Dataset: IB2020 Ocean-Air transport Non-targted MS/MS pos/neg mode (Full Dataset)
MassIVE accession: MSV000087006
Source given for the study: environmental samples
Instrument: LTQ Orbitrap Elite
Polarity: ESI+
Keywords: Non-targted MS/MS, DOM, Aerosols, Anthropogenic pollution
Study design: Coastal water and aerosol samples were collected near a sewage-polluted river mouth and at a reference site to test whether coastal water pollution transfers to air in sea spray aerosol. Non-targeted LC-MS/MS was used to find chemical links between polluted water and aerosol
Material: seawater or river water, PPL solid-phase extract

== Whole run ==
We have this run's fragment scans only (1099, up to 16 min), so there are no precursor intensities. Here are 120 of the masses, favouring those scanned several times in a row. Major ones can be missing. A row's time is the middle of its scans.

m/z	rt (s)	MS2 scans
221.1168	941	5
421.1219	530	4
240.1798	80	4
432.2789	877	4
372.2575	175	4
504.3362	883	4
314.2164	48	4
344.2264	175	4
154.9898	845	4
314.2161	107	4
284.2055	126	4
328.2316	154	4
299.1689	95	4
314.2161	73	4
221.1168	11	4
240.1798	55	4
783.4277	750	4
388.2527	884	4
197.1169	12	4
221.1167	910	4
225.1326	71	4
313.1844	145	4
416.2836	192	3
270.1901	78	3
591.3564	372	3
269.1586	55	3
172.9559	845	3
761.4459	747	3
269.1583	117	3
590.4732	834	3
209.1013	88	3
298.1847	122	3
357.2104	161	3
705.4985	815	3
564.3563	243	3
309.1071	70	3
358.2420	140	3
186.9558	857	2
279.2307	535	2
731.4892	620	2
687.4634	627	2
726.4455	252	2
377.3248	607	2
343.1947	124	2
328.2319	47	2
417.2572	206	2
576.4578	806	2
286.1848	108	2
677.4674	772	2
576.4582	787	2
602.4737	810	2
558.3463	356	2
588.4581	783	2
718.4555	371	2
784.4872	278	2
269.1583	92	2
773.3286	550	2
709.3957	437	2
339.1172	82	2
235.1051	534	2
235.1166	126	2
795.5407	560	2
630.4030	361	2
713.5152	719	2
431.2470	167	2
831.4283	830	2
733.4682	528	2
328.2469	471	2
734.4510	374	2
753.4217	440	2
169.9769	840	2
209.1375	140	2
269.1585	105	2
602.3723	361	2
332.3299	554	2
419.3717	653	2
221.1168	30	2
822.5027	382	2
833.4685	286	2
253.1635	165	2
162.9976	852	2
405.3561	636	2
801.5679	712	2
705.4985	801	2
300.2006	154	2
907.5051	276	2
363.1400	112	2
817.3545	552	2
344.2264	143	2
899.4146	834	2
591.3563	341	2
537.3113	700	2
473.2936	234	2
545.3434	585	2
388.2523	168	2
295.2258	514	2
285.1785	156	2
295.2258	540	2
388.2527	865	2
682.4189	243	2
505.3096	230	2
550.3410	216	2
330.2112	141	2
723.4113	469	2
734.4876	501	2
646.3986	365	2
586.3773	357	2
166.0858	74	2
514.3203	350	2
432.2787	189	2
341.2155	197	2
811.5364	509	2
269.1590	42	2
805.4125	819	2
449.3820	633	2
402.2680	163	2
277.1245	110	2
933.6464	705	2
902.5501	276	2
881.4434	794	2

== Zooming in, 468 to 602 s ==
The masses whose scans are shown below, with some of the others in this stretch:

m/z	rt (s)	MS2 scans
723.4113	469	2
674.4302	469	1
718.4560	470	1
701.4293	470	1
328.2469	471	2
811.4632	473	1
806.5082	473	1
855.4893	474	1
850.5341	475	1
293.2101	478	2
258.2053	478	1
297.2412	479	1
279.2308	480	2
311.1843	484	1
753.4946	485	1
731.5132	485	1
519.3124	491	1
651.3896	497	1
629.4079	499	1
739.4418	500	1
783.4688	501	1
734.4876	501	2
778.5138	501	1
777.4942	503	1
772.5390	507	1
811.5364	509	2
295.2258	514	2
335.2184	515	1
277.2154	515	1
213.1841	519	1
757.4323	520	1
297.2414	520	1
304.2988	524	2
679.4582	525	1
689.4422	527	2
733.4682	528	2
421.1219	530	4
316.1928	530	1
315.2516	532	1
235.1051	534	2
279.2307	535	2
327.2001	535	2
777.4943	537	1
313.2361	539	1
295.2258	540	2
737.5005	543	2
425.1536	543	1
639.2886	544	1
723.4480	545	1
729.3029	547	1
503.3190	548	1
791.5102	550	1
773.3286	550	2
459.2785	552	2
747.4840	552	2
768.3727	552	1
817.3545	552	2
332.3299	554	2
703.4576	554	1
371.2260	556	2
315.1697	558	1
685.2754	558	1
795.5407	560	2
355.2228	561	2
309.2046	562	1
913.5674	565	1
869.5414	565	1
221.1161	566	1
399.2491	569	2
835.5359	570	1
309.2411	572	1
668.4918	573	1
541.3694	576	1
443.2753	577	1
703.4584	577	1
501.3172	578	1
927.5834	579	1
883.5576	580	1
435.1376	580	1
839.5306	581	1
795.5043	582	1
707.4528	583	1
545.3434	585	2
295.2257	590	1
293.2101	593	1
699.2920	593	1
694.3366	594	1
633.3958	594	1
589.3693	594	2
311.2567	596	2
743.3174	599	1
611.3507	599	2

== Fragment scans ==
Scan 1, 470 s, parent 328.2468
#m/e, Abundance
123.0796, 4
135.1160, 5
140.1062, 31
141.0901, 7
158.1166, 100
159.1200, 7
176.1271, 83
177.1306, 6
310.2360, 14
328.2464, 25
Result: [M+H]+ of C18H33NO4; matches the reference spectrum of CC(C)CC1NC(=O)CCCCCCCC(C)OC(=O)CC1O.
Peaks: m/z 328.2464 C18H34NO4+ (precursor) | m/z 310.2360 C18H32NO3+ loss of H2O | m/z 176.1271 C8H18NO3+ | m/z 158.1166 C8H16NO2+ | m/z 140.1062 C8H14NO+ | m/z 135.1160 C10H15+ | m/z 123.0796 C8H11O+

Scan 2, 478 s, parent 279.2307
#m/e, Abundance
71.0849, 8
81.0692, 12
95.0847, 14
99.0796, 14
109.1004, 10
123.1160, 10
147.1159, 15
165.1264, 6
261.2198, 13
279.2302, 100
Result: Composition C18H31O2+; not identified further. Estimated probability 1.00. Class: Fatty Acyls.
Peaks: m/z 279.2302 C18H31O2+ (precursor) | m/z 261.2198 C18H29O+ loss of H2O | m/z 165.1264 C11H17O+ | m/z 147.1159 C11H15+ | m/z 123.1160 C9H15+ | m/z 109.1004 C8H13+ | m/z 99.0796 C6H11O+ | m/z 95.0847 C7H11+ | m/z 81.0692 C6H9+ | m/z 71.0849 C5H11+

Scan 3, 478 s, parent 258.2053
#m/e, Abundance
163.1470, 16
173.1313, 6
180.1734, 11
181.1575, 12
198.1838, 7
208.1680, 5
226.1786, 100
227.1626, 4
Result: C14H28NO3+; most likely C14H27NO3 as [M+H]+. No structure assigned. Estimated probability 0.98. Class: Fatty Acyls.
Ranked candidates for C14H27NO3 [M+H]+: COC(=O)CCCCCCCCCCCC(N)=O (in silico): 9% | 14-amino-14-oxotetradecanoic acid, NC(=O)CCCCCCCCCCCCC(=O)O (in silico): 3% | something else: 88%
Peaks: m/z 226.1786 C13H24NO2+ loss of CH4O | m/z 208.1680 C13H22NO+ | m/z 198.1838 C12H24NO+ loss of C2H4O2 | m/z 181.1575 C12H21O+ loss of C2H7NO2 | m/z 180.1734 C12H22N+ loss of C2H6O3 | m/z 173.1313 C13H17+ | m/z 163.1470 C12H19+

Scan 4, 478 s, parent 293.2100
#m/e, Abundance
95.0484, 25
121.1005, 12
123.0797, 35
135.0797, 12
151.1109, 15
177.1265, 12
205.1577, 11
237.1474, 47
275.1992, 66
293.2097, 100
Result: C18H29O3+; most likely C18H28O3 as [M+H]+. No structure assigned. Estimated probability 0.84.
Ranked candidates for C18H28O3 [M+H]+: 8-[3-oxo-2-[(E)-pent-2-enyl]cyclopenten-1-yl]octanoic acid, CCC=CCC1=C(CCCCCCCC(=O)O)CCC1=O: 34% | something else: 66%
Peaks: m/z 293.2097 C18H29O3+ (precursor) | m/z 275.1992 C18H27O2+ loss of H2O | m/z 237.1474 C14H21O3+ loss of C4H8 | m/z 205.1577 C14H21O+ loss of C4H8O2 | m/z 177.1265 C12H17O+ | m/z 151.1109 C10H15O+ | m/z 135.0797 C9H11O+ | m/z 123.0797 C8H11O+ | m/z 121.1005 C9H13+ | m/z 95.0484 C6H7O+

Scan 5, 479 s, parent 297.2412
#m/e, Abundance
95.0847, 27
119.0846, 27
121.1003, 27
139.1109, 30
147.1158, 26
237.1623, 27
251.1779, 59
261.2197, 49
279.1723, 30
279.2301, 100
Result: Composition C18H33O3+; not identified further. Estimated probability 1.00.
Peaks: m/z 279.2301 C18H31O2+ loss of H2O | m/z 261.2197 C18H29O+ loss of 2 H2O | m/z 147.1158 C11H15+ | m/z 139.1109 C9H15O+ | m/z 121.1003 C9H13+ | m/z 119.0846 C9H11+ | m/z 95.0847 C7H11+

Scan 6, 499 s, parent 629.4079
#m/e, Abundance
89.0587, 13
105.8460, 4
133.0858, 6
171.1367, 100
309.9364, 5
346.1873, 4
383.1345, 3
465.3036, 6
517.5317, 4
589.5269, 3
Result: Ion formula probably C30H61O13+. Another ion of the same compound would help confirm this. Estimated probability 0.82.
Peaks: m/z 465.3036 C23H45O9+ | m/z 171.1367 C10H19O2+ | m/z 133.0858 C6H13O3+ | m/z 89.0587 C4H9O2+

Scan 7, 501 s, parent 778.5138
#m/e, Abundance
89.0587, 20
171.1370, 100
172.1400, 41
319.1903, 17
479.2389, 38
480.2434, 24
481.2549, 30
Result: C36H76NO16+; most likely C36H72O16 as [M+NH4]+. No structure assigned. This scan alone may not settle the call. Estimated probability 0.89.
Peaks: m/z 319.1903 C22H25NO+• | m/z 171.1370 C10H19O2+ | m/z 89.0587 C4H9O2+

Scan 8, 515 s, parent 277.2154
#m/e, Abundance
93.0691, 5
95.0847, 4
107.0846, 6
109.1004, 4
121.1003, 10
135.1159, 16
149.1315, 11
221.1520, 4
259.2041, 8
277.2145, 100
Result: Composition C18H29O2+; not identified further. Estimated probability 1.00.
Peaks: m/z 277.2145 C18H29O2+ (precursor) | m/z 259.2041 C18H27O+ loss of H2O | m/z 221.1520 C14H21O2+ loss of C4H8 | m/z 149.1315 C11H17+ | m/z 135.1159 C10H15+ | m/z 121.1003 C9H13+ | m/z 109.1004 C8H13+ | m/z 107.0846 C8H11+ | m/z 95.0847 C7H11+ | m/z 93.0691 C7H9+

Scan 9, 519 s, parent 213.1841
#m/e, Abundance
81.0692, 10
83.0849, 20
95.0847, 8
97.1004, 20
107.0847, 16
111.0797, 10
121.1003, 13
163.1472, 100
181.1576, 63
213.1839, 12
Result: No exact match. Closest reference: FA 14:1 methyl ester ([M+H]+ 241.2162), shifted by -28.0313 (-C2H4). Formula C13H24O2, [M+H]+. Probably C2H4 fewer (chain two carbons shorter); the site is not known. Treat the relationship as a lead only.
Peaks: m/z 213.1839 C13H25O2+ (precursor) | m/z 181.1576 C12H21O+ loss of CH4O | m/z 163.1472 C12H19+ | m/z 111.0797 C7H11O+ | m/z 107.0847 C8H11+ | m/z 97.1004 C7H13+ | m/z 95.0847 C7H11+ | m/z 83.0849 C6H11+ | m/z 81.0692 C6H9+

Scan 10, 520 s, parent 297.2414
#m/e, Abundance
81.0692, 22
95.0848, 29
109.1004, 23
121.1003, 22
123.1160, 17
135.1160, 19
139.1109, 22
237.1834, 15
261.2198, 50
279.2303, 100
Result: Composition C18H33O3+; not identified further. Estimated probability 1.00.
Peaks: m/z 279.2303 C18H31O2+ loss of H2O | m/z 261.2198 C18H29O+ loss of 2 H2O | m/z 237.1834 C15H25O2+ loss of C3H8O | m/z 139.1109 C9H15O+ | m/z 135.1160 C10H15+ | m/z 123.1160 C9H15+ | m/z 121.1003 C9H13+ | m/z 109.1004 C8H13+ | m/z 95.0848 C7H11+ | m/z 81.0692 C6H9+

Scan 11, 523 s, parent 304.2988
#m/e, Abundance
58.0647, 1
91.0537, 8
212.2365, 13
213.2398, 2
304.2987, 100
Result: Benzododecinium, CCCCCCCCCCCC[N+](C)(C)Cc1ccccc1 or a close isomer (C21H38N, [M]+). Estimated probability 0.96. Class: Benzene and substituted derivatives.
Peaks: m/z 304.2987 C21H38N+ (precursor) | m/z 212.2365 C14H30N+ loss of C7H8 | m/z 91.0537 C7H7+ | m/z 58.0647 C3H8N+

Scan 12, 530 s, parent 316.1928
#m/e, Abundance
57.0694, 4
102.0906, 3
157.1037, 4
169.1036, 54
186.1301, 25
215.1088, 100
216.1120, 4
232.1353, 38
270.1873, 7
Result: C16H30NO3S+; most likely C16H29NO3S as [M+H]+. No structure assigned. Estimated probability 0.93.
Peaks: m/z 270.1873 C15H28NOS+ loss of CH2O2 | m/z 232.1353 C11H22NO2S+ loss of C5H8O | m/z 215.1088 C11H19O2S+ | m/z 186.1301 C10H20NS+ | m/z 169.1036 C10H17S+ | m/z 157.1037 C9H17S+

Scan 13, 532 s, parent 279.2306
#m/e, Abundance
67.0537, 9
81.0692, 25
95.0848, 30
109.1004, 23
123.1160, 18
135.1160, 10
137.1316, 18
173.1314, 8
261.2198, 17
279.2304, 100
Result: C18H30O2, seen as [M+H]+: FA 18:3. Double-bond position and branching are not determined. (fatty acid).
Peaks: m/z 279.2304 C18H31O2+ (precursor) | m/z 261.2198 C18H29O+ loss of H2O | m/z 137.1316 C10H17+ | m/z 135.1160 C10H15+ | m/z 123.1160 C9H15+ | m/z 109.1004 C8H13+ | m/z 95.0848 C7H11+ | m/z 81.0692 C6H9+ | m/z 67.0537 C5H7+

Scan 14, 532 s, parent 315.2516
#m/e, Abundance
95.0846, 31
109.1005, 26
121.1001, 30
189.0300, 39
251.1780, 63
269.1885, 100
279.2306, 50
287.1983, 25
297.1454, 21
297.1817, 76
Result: Ion formula probably C18H35O4+.

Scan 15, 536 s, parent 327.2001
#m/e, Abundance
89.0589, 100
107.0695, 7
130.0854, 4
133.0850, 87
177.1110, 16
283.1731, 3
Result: Likely heptaethylene glycol, OCCOCCOCCOCCOCCOCCOCCO or a close isomer (C14H30O8, [M+H]+). Estimated probability 0.81.
Ranked candidates for C14H30O8 [M+H]+: heptaethylene glycol, OCCOCCOCCOCCOCCOCCOCCO: 43% | something else: 57%
Peaks: m/z 133.0850 C6H13O3+ | m/z 107.0695 C4H11O3+ | m/z 89.0589 C4H9O2+

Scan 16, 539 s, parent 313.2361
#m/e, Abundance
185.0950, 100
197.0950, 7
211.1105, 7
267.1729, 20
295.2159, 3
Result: Composition C18H33O4+; not identified further. Another ion of the same compound would help confirm this. Some main peaks are unassigned, so the spectrum may be mixed.

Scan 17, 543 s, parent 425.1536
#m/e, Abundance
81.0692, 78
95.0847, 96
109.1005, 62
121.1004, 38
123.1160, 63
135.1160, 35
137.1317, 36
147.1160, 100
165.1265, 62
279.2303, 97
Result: Small ions: 165.1265 C11H17O+, 147.1160 C11H15+, 137.1317 C10H17+, 135.1160 C10H15+, 123.1160 C9H15+, 121.1004 C9H13+, 109.1005 C8H13+, 95.0847 C7H11+, 81.0692 C6H9+.

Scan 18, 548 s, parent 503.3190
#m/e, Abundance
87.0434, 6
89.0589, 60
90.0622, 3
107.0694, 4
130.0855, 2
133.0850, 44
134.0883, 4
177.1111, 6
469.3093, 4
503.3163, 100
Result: Formula candidates: C26H47O9+, score 0.65. If right, neutral C26H46O9, [M+H]+. Assuming C26H47O9+: fragments: 133.0850 C6H13O3+, 107.0694 C4H11O3+, 89.0589 C4H9O2+, 87.0434 C4H7O2+.

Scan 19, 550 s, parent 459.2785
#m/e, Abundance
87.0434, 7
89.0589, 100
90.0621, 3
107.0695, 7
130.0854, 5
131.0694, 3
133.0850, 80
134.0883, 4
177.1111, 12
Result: [M+H]+ of C20H42O11, probably decaethylene glycol, OCCOCCOCCOCCOCCOCCOCCOCCOCCOCCO. Estimated probability 0.72. Class: Organooxygen compounds.
Ranked candidates for C20H42O11 [M+H]+: decaethylene glycol, OCCOCCOCCOCCOCCOCCOCCOCCOCCOCCO: 72% | something else: 28%
Peaks: m/z 133.0850 C6H13O3+ (*CCOCCOCCO) | m/z 107.0695 C4H11O3+ (*OCCOCCO) | m/z 89.0589 C4H9O2+ (*CCOCCO) | m/z 87.0434 C4H7O2+

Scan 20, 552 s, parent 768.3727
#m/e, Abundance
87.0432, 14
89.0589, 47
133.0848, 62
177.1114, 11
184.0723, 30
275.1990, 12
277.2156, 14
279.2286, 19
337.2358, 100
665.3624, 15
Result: Small ions: 133.0848 C6H13O3+, 89.0589 C4H9O2+, 87.0432 C4H7O2+.

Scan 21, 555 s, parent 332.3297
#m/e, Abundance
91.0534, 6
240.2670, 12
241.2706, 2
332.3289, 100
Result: Benzyl-dimethyl-tetradecylammonium, CCCCCCCCCCCCCC[N+](C)(C)Cc1ccccc1 or a close isomer (C23H42N, [M]+). Estimated probability 0.97. Class: Benzene and substituted derivatives.
Peaks: m/z 332.3289 C23H42N+ (precursor) | m/z 240.2670 C16H34N+ loss of C7H8 | m/z 91.0534 C7H7+

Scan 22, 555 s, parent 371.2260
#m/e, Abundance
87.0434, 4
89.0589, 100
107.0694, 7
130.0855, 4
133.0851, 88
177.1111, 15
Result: Tentatively Octaethylene glycol, OCCOCCOCCOCCOCCOCCOCCOCCO (C16H34O9, [M+H]+). Estimated probability 0.57. Class: Organooxygen compounds.
Ranked candidates for C16H34O9 [M+H]+: Octaethylene glycol, OCCOCCOCCOCCOCCOCCOCCOCCO: 57% | something else: 43%
Peaks: m/z 133.0851 C6H13O3+ | m/z 107.0694 C4H11O3+ | m/z 89.0589 C4H9O2+

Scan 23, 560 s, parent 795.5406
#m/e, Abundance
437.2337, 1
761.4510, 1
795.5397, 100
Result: Tentatively CC(O)COC(C)COC(C)COC(C)COC(C)COC(C)COC(C)COC(C)COC(C)COC(C)COC(C)COC(C)COC(C)CO (C39H80O14, [M+Na]+). Another ion of the same compound would help confirm this. Estimated probability 0.66.

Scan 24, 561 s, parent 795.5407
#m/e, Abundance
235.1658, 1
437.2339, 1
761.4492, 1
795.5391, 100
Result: Tentatively CC(O)COC(C)COC(C)COC(C)COC(C)COC(C)COC(C)COC(C)COC(C)COC(C)COC(C)COC(C)COC(C)CO (C39H80O14, [M+Na]+). Another ion of the same compound would help confirm this. Estimated probability 0.66.

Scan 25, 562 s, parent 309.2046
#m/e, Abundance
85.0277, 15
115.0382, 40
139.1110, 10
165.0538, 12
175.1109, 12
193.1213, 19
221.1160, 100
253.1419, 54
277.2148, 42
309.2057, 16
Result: Ion formula probably C18H29O4+. This scan alone may not settle the call. Estimated probability 0.85.
Peaks: m/z 309.2057 C18H29O4+ (precursor) | m/z 253.1419 C14H21O4+ loss of C4H8 | m/z 221.1160 C13H17O3+ loss of C5H12O | m/z 193.1213 C12H17O2+ | m/z 175.1109 C12H15O+ | m/z 165.0538 C9H9O3+ | m/z 139.1110 C9H15O+ | m/z 115.0382 C5H7O3+ | m/z 85.0277 C4H5O2+

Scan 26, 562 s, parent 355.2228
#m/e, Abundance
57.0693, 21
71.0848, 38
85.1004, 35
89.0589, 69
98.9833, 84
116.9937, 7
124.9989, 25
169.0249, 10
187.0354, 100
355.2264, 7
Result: C16H36O6P+; most likely C16H35O6P as [M+H]+. No structure assigned. Estimated probability 0.99. Class: Organic phosphoric acids and derivatives.
Ranked candidates for C16H35O6P [M+H]+: 2-(2-dodecoxyethoxy)ethyl dihydrogen phosphate, CCCCCCCCCCCCOCCOCCOP(=O)(O)O: 46% | something else: 54%
Peaks: m/z 187.0354 C4H12O6P+ | m/z 169.0249 C4H10O5P+ | m/z 124.9989 C2H6O4P+ | m/z 98.9833 H4O4P+ | m/z 89.0589 C4H9O2+ | m/z 85.1004 C6H13+ | m/z 71.0848 C5H11+ | m/z 57.0693 C4H9+

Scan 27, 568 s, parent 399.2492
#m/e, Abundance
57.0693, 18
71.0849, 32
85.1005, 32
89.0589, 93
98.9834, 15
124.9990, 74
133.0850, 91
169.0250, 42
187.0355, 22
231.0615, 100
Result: Tentatively 2-[2-(2-dodecoxyethoxy)ethoxy]ethyl dihydrogen phosphate, CCCCCCCCCCCCOCCOCCOCCOP(=O)(O)O or a related isomer (C18H39O7P, [M+H]+). Estimated probability 0.51. Class: Organic phosphoric acids and derivatives.
Ranked candidates for C18H39O7P [M+H]+: 2-[2-(2-dodecoxyethoxy)ethoxy]ethyl dihydrogen phosphate, CCCCCCCCCCCCOCCOCCOCCOP(=O)(O)O: 39% | something else: 61%
Peaks: m/z 231.0615 C6H16O7P+ | m/z 187.0355 C4H12O6P+ | m/z 169.0250 C4H10O5P+ | m/z 133.0850 C6H13O3+ | m/z 124.9990 C2H6O4P+ | m/z 98.9834 H4O4P+ | m/z 89.0589 C4H9O2+ | m/z 85.1005 C6H13+ | m/z 71.0849 C5H11+ | m/z 57.0693 C4H9+

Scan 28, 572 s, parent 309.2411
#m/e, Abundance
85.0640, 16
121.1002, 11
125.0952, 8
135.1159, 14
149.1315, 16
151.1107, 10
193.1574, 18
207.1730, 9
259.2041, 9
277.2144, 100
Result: Tentatively the lipid FA 18:3;O methyl ester (C19H32O3, [M+H]+). Estimated probability 0.50.
Peaks: m/z 277.2144 C18H29O2+ loss of CH4O | m/z 259.2041 C18H27O+ | m/z 207.1730 C14H23O+ | m/z 193.1574 C13H21O+ | m/z 151.1107 C10H15O+ | m/z 149.1315 C11H17+ | m/z 135.1159 C10H15+ | m/z 125.0952 C8H13O+ | m/z 121.1002 C9H13+ | m/z 85.0640 C5H9O+

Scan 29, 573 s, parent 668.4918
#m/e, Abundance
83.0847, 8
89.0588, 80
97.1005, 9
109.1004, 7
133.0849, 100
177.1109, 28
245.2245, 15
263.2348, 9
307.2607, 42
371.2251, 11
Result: C34H70NO11+; most likely C34H66O11 as [M+NH4]+. No structure assigned. Estimated probability 0.83.
Peaks: m/z 371.2251 C16H35O9+ | m/z 307.2607 C20H35O2+ | m/z 263.2348 C18H31O+ | m/z 245.2245 C18H29+ | m/z 133.0849 C6H13O3+ | m/z 109.1004 C8H13+ | m/z 97.1005 C7H13+ | m/z 89.0588 C4H9O2+ | m/z 83.0847 C6H11+

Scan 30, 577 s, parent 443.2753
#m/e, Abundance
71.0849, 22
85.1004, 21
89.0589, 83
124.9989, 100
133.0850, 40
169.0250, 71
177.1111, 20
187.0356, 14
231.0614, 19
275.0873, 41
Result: Tentatively CCCCCCCCCCCCOCCOCCOCCOCCOP(=O)(O)O or a related isomer (C20H43O8P, [M+H]+). Estimated probability 0.65. Class: Organic phosphoric acids and derivatives.
Peaks: m/z 275.0873 C8H20O8P+ | m/z 231.0614 C6H16O7P+ | m/z 187.0356 C4H12O6P+ | m/z 169.0250 C4H10O5P+ | m/z 133.0850 C6H13O3+ | m/z 124.9989 C2H6O4P+ | m/z 89.0589 C4H9O2+ | m/z 85.1004 C6H13+ | m/z 71.0849 C5H11+

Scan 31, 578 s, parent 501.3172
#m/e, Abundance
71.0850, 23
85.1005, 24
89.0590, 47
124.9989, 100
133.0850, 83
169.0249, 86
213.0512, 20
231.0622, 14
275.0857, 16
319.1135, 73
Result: Tentatively CCCCCCCCCCCCCOCCOCCOCCOCCOCCOP(=O)(O)O or a related isomer (C23H49O9P, [M+H]+). Estimated probability 0.50. Class: Organic phosphoric acids and derivatives.
Ranked candidates for C23H49O9P [M+H]+: CCCCCCCCCCCCCOCCOCCOCCOCCOCCOP(=O)(O)O: 21% | something else: 79%
Peaks: m/z 319.1135 C10H24O9P+ | m/z 213.0512 C6H14O6P+ | m/z 169.0249 C4H10O5P+ | m/z 133.0850 C6H13O3+ | m/z 124.9989 C2H6O4P+ | m/z 89.0590 C4H9O2+ | m/z 85.1005 C6H13+ | m/z 71.0850 C5H11+

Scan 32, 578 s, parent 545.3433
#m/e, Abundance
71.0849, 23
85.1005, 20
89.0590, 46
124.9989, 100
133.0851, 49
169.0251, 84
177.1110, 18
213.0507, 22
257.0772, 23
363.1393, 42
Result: Tentatively CCCCCCCCCCCCCOCCOCCOCCOCCOCCOCCOP(=O)(O)O or a related isomer (C25H53O10P, [M+H]+). Estimated probability 0.51. Class: Organic phosphoric acids and derivatives.
Ranked candidates for C25H53O10P [M+H]+: CCCCCCCCCCCCCOCCOCCOCCOCCOCCOCCOP(=O)(O)O: 18% | CC(C)CCCCCCCCCCOCCOCCOCCOCCOCCOCCOP(=O)(O)O: 8% | something else: 74%
Peaks: m/z 363.1393 C12H28O10P+ | m/z 257.0772 C8H18O7P+ | m/z 213.0507 C6H14O6P+ | m/z 169.0251 C4H10O5P+ | m/z 133.0851 C6H13O3+ | m/z 124.9989 C2H6O4P+ | m/z 89.0590 C4H9O2+ | m/z 85.1005 C6H13+ | m/z 71.0849 C5H11+

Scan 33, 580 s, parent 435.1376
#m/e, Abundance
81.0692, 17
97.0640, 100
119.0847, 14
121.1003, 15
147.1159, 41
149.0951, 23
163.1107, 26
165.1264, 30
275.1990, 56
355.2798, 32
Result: Formula candidates: C20H28BrN4O2+, score 0.39. Small ions: 165.1264 C11H17O+, 163.1107 C11H15O+, 149.0951 C10H13O+, 147.1159 C11H15+, 121.1003 C9H13+, 119.0847 C9H11+, 97.0640 C6H9O+, 81.0692 C6H9+.

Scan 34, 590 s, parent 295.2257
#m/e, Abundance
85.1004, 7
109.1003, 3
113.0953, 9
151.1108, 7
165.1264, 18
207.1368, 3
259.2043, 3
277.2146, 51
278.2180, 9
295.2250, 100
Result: Tentatively the lipid FA 18:3;O (C18H30O3, [M+H]+). Estimated probability 0.66.
Peaks: m/z 295.2250 C18H31O3+ (precursor) | m/z 277.2146 C18H29O2+ loss of H2O | m/z 259.2043 C18H27O+ loss of 2 H2O | m/z 207.1368 C13H19O2+ loss of C5H12O | m/z 165.1264 C11H17O+ | m/z 151.1108 C10H15O+ | m/z 113.0953 C7H13O+ | m/z 109.1003 C8H13+ | m/z 85.1004 C6H13+

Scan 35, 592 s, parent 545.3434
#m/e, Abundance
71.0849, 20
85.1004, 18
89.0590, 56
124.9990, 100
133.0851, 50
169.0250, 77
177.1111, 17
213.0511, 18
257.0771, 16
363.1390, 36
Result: Tentatively CCCCCCCCCCCCCOCCOCCOCCOCCOCCOCCOP(=O)(O)O or a related isomer (C25H53O10P, [M+H]+). Estimated probability 0.50. Class: Organic phosphoric acids and derivatives.
Ranked candidates for C25H53O10P [M+H]+: CCCCCCCCCCCCCOCCOCCOCCOCCOCCOCCOP(=O)(O)O: 18% | CC(C)CCCCCCCCCCOCCOCCOCCOCCOCCOCCOP(=O)(O)O: 8% | something else: 74%
Peaks: m/z 363.1390 C12H28O10P+ | m/z 257.0771 C8H18O7P+ | m/z 213.0511 C6H14O6P+ | m/z 169.0250 C4H10O5P+ | m/z 133.0851 C6H13O3+ | m/z 124.9990 C2H6O4P+ | m/z 89.0590 C4H9O2+ | m/z 85.1004 C6H13+ | m/z 71.0849 C5H11+

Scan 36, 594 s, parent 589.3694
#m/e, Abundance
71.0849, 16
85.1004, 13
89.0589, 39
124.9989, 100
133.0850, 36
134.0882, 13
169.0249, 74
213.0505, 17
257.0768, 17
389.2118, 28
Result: C27H58O11P+; most likely C27H57O11P as [M+H]+. No structure assigned. Estimated probability 0.78. Class: Organic phosphoric acids and derivatives.
Ranked candidates for C27H57O11P [M+H]+: CCCCCCCCCCCCCOCCOCCOCCOCCOCCOCCOCCOP(=O)(O)O (in silico): 6% | CC(C)CCCCCCCCCCOCCOCCOCCOCCOCCOCCOCCOP(=O)(O)O (in silico): 4% | something else: 90%
Peaks: m/z 257.0768 C8H18O7P+ | m/z 213.0505 C6H14O6P+ | m/z 169.0249 C4H10O5P+ | m/z 133.0850 C6H13O3+ | m/z 124.9989 C2H6O4P+ | m/z 89.0589 C4H9O2+ | m/z 85.1004 C6H13+ | m/z 71.0849 C5H11+

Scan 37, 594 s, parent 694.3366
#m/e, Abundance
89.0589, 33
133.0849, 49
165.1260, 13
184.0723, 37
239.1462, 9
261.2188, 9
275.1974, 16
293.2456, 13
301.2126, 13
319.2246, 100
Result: Small ions: 165.1260 C11H17O+, 133.0849 C6H13O3+, 89.0589 C4H9O2+.

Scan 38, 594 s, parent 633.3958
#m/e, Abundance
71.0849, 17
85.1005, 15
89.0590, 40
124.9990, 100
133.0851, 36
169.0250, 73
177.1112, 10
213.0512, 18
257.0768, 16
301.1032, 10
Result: Formula candidates: C34H58NaO9+, score 0.17. Small ions: 133.0851 C6H13O3+, 89.0590 C4H9O2+, 85.1005 C6H13+, 71.0849 C5H11+.

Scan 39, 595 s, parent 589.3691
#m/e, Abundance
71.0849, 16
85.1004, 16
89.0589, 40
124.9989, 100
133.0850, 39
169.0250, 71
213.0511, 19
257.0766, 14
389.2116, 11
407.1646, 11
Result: C27H58O11P+; most likely C27H57O11P as [M+H]+. No structure assigned. Estimated probability 0.79. Class: Organic phosphoric acids and derivatives.
Ranked candidates for C27H57O11P [M+H]+: CCCCCCCCCCCCCOCCOCCOCCOCCOCCOCCOCCOP(=O)(O)O (in silico): 6% | CC(C)CCCCCCCCCCOCCOCCOCCOCCOCCOCCOCCOP(=O)(O)O (in silico): 4% | something else: 90%
Peaks: m/z 407.1646 C14H32O11P+ | m/z 257.0766 C8H18O7P+ | m/z 213.0511 C6H14O6P+ | m/z 169.0250 C4H10O5P+ | m/z 133.0850 C6H13O3+ | m/z 124.9989 C2H6O4P+ | m/z 89.0589 C4H9O2+ | m/z 85.1004 C6H13+ | m/z 71.0849 C5H11+

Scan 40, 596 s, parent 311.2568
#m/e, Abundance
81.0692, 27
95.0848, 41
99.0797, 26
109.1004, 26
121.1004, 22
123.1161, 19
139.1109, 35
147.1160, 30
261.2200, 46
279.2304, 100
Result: Tentatively the lipid FA 18:2;O methyl ester (C19H34O3, [M+H]+). Estimated probability 0.63.
Peaks: m/z 279.2304 C18H31O2+ loss of CH4O | m/z 261.2200 C18H29O+ | m/z 147.1160 C11H15+ | m/z 139.1109 C9H15O+ | m/z 123.1161 C9H15+ | m/z 121.1004 C9H13+ | m/z 109.1004 C8H13+ | m/z 99.0797 C6H11O+ | m/z 95.0848 C7H11+ | m/z 81.0692 C6H9+

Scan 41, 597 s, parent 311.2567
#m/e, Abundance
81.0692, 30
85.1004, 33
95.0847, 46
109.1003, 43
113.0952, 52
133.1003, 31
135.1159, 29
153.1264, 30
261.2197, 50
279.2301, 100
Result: Tentatively the lipid FA 18:2;O methyl ester (C19H34O3, [M+H]+). Estimated probability 0.51.
Peaks: m/z 279.2301 C18H31O2+ loss of CH4O | m/z 261.2197 C18H29O+ | m/z 153.1264 C10H17O+ | m/z 135.1159 C10H15+ | m/z 133.1003 C10H13+ | m/z 113.0952 C7H13O+ | m/z 109.1003 C8H13+ | m/z 95.0847 C7H11+ | m/z 85.1004 C6H13+ | m/z 81.0692 C6H9+

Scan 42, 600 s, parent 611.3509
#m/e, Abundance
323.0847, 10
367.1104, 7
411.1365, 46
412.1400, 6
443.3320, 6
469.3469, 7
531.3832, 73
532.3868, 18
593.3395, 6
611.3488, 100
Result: Comes out with scan 36, and together they fit one molecule, C27H57O11P, as [M+H]+ there and [M+Na]+ here. The ion is then C27H57NaO11P+.
Ranked candidates for C27H57O11P [M+Na]+: CCCCCCCCCCCCCOCCOCCOCCOCCOCCOCCOCCOP(=O)(O)O (in silico): 14% | something else: 86%
Peaks: m/z 611.3488 C27H57NaO11P+ (precursor) | m/z 593.3395 C27H55NaO10P+ loss of H2O | m/z 531.3832 C27H56NaO8+ loss of HPO3 | m/z 469.3469 C25H50NaO6+ | m/z 411.1365 C14H29NaO10P+ | m/z 367.1104 C12H25NaO9P+ | m/z 323.0847 C10H21NaO8P+

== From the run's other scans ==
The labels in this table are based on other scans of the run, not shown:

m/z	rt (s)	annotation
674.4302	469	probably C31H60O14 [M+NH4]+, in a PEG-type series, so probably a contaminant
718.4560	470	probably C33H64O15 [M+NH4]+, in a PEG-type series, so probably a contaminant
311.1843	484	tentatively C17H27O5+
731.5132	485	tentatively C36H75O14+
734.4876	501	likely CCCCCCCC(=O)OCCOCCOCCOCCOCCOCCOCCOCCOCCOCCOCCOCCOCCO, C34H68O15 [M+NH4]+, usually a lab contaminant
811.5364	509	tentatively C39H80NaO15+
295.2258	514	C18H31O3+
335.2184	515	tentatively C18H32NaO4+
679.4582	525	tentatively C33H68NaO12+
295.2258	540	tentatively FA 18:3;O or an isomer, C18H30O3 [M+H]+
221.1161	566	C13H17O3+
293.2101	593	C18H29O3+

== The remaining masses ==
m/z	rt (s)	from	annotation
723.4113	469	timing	probably [M+Na]+ of the molecule that gives 718.4560 (C33H64O15), in a PEG-type series, so probably a contaminant
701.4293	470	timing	probably [M+H]+ of the molecule that gives 718.4560 (C33H64O15), in a PEG-type series, so probably a contaminant
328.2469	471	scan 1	putatively CC(C)CC1NC(=O)CCCCCCCC(C)OC(=O)CC1O, C18H33NO4 [M+H]+
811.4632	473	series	probably a PEG-type polymer or detergent, one of a series with steps of C2H4O
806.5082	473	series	probably a PEG-type polymer or detergent, one of a series with steps of C2H4O
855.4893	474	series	probably a PEG-type polymer or detergent, one of a series with steps of C2H4O
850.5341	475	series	probably a PEG-type polymer or detergent, one of a series with steps of C2H4O
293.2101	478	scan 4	probably C18H28O3 [M+H]+
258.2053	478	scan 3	probably C14H27NO3 [M+H]+
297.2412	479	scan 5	C18H33O3+
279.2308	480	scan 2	C18H31O2+
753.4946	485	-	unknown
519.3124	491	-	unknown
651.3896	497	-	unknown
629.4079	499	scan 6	tentatively C30H61O13+
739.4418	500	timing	probably [M+Na]+ of the molecule that gives 734.4876 (C34H68O15), usually a lab contaminant
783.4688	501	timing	probably [M+Na]+ of the molecule that gives 778.5138 (C36H72O16)
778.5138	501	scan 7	probably C36H72O16 [M+NH4]+
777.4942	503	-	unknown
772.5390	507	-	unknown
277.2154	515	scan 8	C18H29O2+
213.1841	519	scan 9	probably C13H24O2 [M+H]+
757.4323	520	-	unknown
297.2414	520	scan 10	C18H33O3+
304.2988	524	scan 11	Benzododecinium or an isomer, C21H38N [M]+, usually a lab contaminant
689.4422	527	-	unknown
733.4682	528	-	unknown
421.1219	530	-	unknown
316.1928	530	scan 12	probably C16H29NO3S [M+H]+
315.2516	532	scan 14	tentatively C18H35O4+
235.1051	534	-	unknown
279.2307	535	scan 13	putatively FA 18:3, C18H30O2 [M+H]+
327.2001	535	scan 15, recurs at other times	likely heptaethylene glycol or an isomer, C14H30O8 [M+H]+, usually a lab contaminant (perhaps background, or a peak's tail)
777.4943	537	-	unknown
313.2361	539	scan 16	probably C18H33O4+ (the spectrum may be mixed)
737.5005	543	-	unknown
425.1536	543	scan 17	unknown
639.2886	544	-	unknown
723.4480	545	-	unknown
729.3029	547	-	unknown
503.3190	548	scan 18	unknown
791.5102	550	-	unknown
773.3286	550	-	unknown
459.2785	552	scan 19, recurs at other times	likely decaethylene glycol, C20H42O11 [M+H]+, usually a lab contaminant (perhaps background, or a peak's tail)
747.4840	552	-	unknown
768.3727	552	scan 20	unknown
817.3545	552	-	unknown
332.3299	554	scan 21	Benzyl-dimethyl-tetradecylammonium or an isomer, C23H42N [M]+, usually a lab contaminant
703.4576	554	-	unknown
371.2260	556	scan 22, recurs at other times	tentatively Octaethylene glycol, C16H34O9 [M+H]+, usually a lab contaminant (perhaps background, or a peak's tail)
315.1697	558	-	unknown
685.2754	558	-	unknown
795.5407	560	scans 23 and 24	tentatively CC(O)COC(C)COC(C)COC(C)COC(C)COC(C)COC(C)COC(C)COC(C)COC(C)COC(C)COC(C)COC(C)CO, C39H80O14 [M+Na]+, usually a lab contaminant
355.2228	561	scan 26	probably C16H35O6P [M+H]+
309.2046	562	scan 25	tentatively C18H29O4+
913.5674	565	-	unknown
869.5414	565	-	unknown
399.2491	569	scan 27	tentatively 2-[2-(2-dodecoxyethoxy)ethoxy]ethyl dihydrogen phosphate or an isomer, C18H39O7P [M+H]+, usually a lab contaminant
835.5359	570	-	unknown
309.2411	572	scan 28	tentatively FA 18:3;O methyl ester, C19H32O3 [M+H]+
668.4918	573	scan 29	probably C34H66O11 [M+NH4]+
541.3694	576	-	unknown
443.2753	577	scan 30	tentatively CCCCCCCCCCCCOCCOCCOCCOCCOP(=O)(O)O or an isomer, C20H43O8P [M+H]+, usually a lab contaminant
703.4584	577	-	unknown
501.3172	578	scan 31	tentatively CCCCCCCCCCCCCOCCOCCOCCOCCOCCOP(=O)(O)O or an isomer, C23H49O9P [M+H]+, usually a lab contaminant
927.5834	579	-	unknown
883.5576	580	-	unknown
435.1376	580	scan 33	unknown
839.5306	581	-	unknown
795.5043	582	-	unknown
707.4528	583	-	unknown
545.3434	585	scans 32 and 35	tentatively CCCCCCCCCCCCCOCCOCCOCCOCCOCCOCCOP(=O)(O)O or an isomer, C25H53O10P [M+H]+, usually a lab contaminant
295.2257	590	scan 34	tentatively FA 18:3;O, C18H30O3 [M+H]+
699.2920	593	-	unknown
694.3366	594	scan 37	unknown
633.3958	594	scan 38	unknown
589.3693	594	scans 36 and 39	probably C27H57O11P [M+H]+
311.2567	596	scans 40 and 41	tentatively FA 18:2;O methyl ester, C19H34O3 [M+H]+
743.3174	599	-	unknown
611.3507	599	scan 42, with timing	probably [M+Na]+ of the molecule that gives 589.3693 (C27H57O11P)

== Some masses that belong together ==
- At 470 s, 3 masses probably come from one molecule, C33H64O15, in a PEG-type series, so probably a contaminant: 718.4560 [M+NH4]+, 701.4293 [M+H]+ and 723.4113 [M+Na]+.
- At 501 s, 2 masses probably come from one molecule, likely CCCCCCCC(=O)OCCOCCOCCOCCOCCOCCOCCOCCOCCOCCOCCOCCOCCO (C34H68O15), usually a lab contaminant: 734.4876 [M+NH4]+ and 739.4418 [M+Na]+.
- At 501 s, 2 masses probably come from one molecule, C36H72O16: 778.5138 [M+NH4]+ and 783.4688 [M+Na]+.
- At 594 s, 2 masses probably come from one molecule, C27H57O11P: 589.3693 [M+H]+ and 611.3507 [M+Na]+.